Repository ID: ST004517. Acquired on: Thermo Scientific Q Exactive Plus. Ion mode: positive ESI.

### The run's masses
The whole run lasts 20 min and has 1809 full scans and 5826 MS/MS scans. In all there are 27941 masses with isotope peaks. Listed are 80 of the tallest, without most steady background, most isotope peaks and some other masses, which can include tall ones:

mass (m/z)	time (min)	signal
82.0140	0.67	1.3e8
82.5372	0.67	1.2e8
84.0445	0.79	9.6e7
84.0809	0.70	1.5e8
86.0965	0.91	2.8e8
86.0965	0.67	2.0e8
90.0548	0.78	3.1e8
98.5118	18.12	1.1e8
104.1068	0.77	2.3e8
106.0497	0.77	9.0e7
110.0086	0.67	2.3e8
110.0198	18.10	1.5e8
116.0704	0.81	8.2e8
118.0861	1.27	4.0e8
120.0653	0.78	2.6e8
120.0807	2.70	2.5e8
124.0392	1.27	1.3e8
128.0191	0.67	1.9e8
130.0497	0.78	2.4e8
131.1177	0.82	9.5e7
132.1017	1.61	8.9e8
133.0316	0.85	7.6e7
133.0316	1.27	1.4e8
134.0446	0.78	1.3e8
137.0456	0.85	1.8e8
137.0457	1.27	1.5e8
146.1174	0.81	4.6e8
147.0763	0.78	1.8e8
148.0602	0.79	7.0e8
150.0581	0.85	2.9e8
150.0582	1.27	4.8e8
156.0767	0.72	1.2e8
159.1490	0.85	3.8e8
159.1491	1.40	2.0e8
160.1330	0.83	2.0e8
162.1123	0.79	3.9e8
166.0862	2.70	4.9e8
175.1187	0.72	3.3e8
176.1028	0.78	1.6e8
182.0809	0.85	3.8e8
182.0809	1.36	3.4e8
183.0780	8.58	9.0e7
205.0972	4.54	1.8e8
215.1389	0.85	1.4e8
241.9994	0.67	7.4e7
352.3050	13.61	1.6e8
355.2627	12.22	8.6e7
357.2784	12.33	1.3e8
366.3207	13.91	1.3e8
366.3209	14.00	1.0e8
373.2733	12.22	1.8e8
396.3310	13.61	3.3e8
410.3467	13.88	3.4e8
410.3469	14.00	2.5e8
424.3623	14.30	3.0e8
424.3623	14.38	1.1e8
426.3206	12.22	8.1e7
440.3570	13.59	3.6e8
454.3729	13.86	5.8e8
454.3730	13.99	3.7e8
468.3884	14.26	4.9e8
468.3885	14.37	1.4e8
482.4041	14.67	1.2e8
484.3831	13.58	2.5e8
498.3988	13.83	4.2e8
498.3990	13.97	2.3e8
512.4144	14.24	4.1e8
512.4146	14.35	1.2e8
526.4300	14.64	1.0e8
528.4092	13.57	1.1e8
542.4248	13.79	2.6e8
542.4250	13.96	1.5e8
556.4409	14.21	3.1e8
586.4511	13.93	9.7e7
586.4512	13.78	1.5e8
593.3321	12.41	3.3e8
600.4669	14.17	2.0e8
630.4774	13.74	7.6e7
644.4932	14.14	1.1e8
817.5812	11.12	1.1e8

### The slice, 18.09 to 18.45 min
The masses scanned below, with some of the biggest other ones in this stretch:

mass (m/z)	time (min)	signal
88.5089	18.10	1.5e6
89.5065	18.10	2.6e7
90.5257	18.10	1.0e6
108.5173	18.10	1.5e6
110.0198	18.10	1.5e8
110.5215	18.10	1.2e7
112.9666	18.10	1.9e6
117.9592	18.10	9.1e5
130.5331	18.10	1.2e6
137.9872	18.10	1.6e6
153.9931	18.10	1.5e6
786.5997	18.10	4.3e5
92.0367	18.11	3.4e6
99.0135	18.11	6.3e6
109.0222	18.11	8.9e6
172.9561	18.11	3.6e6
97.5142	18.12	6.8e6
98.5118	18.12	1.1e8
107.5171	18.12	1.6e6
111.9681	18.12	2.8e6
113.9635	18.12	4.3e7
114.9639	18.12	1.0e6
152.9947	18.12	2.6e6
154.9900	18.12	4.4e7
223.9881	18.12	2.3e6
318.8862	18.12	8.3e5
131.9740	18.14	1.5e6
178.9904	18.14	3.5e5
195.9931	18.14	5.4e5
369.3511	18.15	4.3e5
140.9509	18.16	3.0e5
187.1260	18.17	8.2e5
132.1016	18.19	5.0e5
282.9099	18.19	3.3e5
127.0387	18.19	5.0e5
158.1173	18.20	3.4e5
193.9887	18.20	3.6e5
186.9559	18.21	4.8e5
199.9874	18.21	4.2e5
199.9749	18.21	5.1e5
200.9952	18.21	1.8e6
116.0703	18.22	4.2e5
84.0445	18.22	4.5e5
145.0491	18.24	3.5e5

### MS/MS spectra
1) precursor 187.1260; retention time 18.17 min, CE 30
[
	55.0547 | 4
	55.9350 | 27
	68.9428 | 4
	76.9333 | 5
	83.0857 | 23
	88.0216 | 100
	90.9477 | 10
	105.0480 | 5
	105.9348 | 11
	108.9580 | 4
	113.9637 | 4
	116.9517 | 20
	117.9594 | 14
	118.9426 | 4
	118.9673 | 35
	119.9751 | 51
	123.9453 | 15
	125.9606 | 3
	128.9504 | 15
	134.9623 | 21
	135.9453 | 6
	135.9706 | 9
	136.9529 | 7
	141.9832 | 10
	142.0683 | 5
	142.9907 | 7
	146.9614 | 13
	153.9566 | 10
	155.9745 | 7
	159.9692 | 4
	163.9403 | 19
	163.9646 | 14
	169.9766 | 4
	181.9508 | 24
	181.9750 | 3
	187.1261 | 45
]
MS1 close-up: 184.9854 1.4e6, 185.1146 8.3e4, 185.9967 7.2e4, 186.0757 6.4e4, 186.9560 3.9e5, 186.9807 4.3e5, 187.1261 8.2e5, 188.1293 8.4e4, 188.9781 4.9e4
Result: Ion formula probably C9H19N2S+. Much of the strong signal is not assigned to this ion. The spectrum may be mixed.

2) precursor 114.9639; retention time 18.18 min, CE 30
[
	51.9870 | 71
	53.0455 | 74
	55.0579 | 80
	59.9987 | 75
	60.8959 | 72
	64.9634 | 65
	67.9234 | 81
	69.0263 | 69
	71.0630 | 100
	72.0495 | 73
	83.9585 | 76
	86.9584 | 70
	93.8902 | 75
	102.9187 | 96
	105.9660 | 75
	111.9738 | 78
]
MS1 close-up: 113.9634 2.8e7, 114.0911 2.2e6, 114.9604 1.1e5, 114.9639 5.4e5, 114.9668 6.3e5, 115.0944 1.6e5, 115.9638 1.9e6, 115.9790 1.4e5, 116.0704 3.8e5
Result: Likely inorganic or metal-containing ion. Estimated probability 0.65. The spectrum may be mixed.

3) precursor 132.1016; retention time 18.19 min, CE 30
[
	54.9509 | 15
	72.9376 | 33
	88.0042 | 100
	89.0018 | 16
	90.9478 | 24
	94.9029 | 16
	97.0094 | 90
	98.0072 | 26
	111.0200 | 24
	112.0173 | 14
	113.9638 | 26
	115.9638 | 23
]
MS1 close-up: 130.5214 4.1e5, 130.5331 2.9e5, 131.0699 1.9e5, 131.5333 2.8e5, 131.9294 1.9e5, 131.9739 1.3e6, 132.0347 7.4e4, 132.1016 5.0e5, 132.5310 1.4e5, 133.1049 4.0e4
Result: Ion formula probably C6H14NO2+. Much of the strong signal is not assigned to this ion. The spectrum may be mixed.

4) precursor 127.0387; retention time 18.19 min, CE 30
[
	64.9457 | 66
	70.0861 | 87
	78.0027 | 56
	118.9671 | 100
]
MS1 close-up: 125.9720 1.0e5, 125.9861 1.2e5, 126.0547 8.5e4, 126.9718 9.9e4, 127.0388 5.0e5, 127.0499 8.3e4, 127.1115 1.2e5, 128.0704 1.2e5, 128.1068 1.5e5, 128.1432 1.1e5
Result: Ion formula probably C6H7O3+. Much of the strong signal is not assigned to this ion.

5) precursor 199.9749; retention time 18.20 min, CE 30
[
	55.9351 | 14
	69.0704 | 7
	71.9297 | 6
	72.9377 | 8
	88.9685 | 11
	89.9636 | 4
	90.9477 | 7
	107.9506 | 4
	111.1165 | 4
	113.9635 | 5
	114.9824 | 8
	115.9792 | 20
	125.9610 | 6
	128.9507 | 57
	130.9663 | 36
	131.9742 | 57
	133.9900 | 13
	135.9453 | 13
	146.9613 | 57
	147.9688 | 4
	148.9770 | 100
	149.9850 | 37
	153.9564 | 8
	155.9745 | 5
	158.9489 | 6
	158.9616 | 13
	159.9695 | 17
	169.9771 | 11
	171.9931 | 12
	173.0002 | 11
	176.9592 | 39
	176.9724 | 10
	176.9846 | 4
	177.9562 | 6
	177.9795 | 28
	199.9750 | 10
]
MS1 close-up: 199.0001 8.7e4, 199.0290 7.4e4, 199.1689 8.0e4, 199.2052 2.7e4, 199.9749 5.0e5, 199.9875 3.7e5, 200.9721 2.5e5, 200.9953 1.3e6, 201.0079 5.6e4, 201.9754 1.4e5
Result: Likely inorganic or metal-containing ion. Estimated probability 0.80.

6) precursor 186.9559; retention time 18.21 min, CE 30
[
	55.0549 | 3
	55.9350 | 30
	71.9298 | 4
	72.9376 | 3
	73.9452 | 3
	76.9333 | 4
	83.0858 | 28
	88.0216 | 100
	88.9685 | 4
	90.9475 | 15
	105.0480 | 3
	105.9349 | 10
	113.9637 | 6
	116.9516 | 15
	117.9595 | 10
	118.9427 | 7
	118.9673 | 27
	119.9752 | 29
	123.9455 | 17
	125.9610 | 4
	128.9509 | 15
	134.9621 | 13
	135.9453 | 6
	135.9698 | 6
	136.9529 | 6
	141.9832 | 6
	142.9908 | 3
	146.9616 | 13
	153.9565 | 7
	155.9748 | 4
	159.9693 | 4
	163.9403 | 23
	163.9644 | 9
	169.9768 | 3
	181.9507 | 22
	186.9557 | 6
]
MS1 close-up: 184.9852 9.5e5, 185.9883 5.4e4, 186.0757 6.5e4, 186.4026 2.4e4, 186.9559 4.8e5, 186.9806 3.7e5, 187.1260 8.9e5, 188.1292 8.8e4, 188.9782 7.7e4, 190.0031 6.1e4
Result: Likely inorganic or metal-containing ion. Estimated probability 0.80. The spectrum may be mixed.

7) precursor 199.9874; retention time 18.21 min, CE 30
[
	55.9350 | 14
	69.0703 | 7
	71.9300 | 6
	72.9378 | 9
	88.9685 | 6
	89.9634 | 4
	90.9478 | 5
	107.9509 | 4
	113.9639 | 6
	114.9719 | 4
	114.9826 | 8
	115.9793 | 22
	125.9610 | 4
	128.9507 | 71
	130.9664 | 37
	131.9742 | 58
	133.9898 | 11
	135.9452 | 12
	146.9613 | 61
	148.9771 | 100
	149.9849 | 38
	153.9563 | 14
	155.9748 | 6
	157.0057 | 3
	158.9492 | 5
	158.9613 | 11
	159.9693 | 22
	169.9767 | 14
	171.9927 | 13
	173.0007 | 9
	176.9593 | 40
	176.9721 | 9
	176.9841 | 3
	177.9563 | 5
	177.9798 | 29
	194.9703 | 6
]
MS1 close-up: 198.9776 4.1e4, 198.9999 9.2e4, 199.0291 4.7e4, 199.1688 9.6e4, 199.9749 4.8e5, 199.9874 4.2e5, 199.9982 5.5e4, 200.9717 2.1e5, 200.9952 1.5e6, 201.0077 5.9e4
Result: Likely inorganic or metal-containing ion. Estimated probability 0.80. The spectrum may be mixed.

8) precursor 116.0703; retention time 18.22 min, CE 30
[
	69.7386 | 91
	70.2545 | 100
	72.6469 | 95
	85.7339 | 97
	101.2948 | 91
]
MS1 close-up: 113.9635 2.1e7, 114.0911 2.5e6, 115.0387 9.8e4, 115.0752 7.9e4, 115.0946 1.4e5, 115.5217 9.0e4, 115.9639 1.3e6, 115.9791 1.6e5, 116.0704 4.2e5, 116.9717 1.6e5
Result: Ion formula probably C5H10NO2+. This scan alone may not settle the call. Much of the strong signal is not assigned to this ion. The spectrum may be mixed.

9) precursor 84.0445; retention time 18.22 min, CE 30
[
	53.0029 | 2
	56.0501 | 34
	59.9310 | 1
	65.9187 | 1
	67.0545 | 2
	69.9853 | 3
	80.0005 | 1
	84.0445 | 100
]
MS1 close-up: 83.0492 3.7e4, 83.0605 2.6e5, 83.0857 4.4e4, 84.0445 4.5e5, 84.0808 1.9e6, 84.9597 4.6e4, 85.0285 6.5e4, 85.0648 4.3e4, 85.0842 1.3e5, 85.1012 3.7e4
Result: Ion C4H6NO+, likely [M+H]+ of C4H5NO; structure open. Estimated probability 0.79. The spectrum may be mixed.
Fragment ions:
- 53.0029 C3HO+ loss of CH5N
- 56.0501 C3H6N+ loss of CO
- 84.0445 C4H6NO+ (precursor)

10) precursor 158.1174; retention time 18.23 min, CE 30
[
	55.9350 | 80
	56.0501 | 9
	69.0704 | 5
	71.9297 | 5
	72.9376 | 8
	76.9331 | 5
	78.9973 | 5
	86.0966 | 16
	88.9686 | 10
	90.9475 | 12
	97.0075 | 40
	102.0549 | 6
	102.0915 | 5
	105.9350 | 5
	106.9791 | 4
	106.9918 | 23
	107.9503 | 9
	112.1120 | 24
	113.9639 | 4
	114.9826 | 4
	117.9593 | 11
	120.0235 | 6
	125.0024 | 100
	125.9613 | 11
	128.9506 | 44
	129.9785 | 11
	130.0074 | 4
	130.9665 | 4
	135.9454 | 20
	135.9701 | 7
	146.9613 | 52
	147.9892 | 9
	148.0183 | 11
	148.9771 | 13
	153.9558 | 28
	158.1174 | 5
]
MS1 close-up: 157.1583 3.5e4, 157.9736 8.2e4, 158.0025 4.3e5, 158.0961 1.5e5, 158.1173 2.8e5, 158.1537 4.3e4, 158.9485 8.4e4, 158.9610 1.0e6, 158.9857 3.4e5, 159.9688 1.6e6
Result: Ion formula probably C8H16NO2+. This spectrum alone may not be enough to confirm it. Much of the strong signal is not assigned to this ion. The spectrum may be mixed.

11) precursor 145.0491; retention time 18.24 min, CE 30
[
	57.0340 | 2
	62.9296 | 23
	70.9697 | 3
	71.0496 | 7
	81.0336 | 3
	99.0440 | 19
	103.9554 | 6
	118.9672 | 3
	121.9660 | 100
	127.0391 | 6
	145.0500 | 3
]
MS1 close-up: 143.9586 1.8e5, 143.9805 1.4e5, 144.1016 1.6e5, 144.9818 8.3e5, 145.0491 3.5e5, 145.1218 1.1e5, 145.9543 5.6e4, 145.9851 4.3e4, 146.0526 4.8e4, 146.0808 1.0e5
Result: The ion is C6H9O4+. Much of the strong signal is not assigned to this ion. The spectrum may be mixed.

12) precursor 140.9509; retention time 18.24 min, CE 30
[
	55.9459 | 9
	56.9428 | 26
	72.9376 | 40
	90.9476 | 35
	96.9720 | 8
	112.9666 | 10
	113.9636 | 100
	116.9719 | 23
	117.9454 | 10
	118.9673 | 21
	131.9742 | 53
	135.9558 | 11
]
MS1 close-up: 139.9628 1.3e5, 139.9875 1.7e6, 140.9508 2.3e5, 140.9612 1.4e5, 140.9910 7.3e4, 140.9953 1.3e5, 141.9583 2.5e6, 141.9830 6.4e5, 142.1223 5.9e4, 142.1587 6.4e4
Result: Likely inorganic or metal-containing ion. Estimated probability 0.80. The spectrum may be mixed.

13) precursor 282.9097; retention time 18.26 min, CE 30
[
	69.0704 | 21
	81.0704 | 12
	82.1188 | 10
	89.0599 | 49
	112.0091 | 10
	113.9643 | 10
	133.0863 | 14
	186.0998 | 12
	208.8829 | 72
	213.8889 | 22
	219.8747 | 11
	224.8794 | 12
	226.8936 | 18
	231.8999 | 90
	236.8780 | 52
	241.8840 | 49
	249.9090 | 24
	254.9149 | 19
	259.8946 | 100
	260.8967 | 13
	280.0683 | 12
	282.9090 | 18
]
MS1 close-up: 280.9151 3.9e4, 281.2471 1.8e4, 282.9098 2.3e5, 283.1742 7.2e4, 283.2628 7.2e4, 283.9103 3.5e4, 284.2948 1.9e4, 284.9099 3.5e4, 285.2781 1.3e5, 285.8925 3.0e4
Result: Likely inorganic or metal-containing ion. Estimated probability 0.80.

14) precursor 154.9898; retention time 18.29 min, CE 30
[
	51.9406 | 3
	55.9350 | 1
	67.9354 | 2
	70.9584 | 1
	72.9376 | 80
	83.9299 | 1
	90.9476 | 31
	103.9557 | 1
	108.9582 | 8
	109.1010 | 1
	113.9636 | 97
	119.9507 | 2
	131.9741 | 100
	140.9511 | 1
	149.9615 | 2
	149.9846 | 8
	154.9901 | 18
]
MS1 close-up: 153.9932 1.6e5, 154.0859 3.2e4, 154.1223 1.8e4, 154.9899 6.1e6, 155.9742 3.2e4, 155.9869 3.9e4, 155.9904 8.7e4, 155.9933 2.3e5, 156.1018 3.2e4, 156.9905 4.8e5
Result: Likely inorganic or metal-containing ion. Estimated probability 0.80.

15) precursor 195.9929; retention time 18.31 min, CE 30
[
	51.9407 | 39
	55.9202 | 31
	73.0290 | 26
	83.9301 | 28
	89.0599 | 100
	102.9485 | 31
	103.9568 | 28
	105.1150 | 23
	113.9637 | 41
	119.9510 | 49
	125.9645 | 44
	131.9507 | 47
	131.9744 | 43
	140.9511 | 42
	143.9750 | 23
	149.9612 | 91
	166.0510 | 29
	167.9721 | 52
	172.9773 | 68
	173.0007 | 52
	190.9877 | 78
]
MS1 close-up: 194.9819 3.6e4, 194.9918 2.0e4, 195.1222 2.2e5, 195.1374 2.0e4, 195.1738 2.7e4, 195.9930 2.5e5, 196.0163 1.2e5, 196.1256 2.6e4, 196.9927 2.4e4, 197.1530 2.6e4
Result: Likely inorganic or metal-containing ion. Estimated probability 0.80.

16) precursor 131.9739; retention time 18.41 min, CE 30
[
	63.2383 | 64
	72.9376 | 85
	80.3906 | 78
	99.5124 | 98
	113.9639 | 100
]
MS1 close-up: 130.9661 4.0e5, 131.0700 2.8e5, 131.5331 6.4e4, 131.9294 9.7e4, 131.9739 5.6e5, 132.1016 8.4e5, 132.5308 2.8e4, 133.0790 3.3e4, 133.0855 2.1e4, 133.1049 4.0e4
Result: Likely inorganic or metal-containing ion. Estimated probability 0.80. The spectrum may be mixed.

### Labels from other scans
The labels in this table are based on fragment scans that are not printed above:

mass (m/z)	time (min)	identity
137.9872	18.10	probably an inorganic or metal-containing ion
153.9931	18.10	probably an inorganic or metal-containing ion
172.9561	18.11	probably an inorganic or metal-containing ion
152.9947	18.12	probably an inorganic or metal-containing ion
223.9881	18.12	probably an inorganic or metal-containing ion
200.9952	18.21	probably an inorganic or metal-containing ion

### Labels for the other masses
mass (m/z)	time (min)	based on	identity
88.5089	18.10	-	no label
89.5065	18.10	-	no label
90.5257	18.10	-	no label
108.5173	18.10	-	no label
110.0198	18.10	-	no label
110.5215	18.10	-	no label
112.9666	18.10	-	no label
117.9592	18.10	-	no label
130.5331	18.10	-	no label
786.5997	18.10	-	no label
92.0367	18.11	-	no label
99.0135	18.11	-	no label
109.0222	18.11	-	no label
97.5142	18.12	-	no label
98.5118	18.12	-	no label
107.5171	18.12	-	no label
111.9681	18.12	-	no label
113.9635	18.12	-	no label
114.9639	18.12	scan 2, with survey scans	probably an isotope peak of 112.9666
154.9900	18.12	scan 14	probably an inorganic or metal-containing ion
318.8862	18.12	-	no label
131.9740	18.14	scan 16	probably an inorganic or metal-containing ion
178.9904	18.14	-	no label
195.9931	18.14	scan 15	probably an inorganic or metal-containing ion
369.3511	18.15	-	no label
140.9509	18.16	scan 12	probably an inorganic or metal-containing ion
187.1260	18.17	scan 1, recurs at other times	tentatively C9H19N2S+ (the spectrum may be mixed) (perhaps background, or a peak's tail)
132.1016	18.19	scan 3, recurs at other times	tentatively C6H14NO2+ (the spectrum may be mixed) (perhaps background, or a peak's tail)
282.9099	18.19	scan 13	probably an inorganic or metal-containing ion
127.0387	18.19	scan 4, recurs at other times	tentatively C6H7O3+ (the spectrum may be mixed) (perhaps background, or a peak's tail)
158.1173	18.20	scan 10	tentatively C8H16NO2+ (the spectrum may be mixed)
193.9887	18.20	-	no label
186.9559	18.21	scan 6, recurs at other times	probably an inorganic or metal-containing ion (perhaps background, or a peak's tail)
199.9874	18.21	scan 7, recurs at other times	probably an inorganic or metal-containing ion (perhaps background, or a peak's tail)
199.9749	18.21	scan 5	probably an inorganic or metal-containing ion
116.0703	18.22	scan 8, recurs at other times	tentatively C5H10NO2+ (the spectrum may be mixed) (perhaps background, or a peak's tail)
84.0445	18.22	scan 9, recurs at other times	probably C4H5NO [M+H]+ (the spectrum may be mixed) (perhaps background, or a peak's tail)
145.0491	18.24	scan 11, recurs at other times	probably C6H9O4+ (the spectrum may be mixed) (perhaps background, or a peak's tail)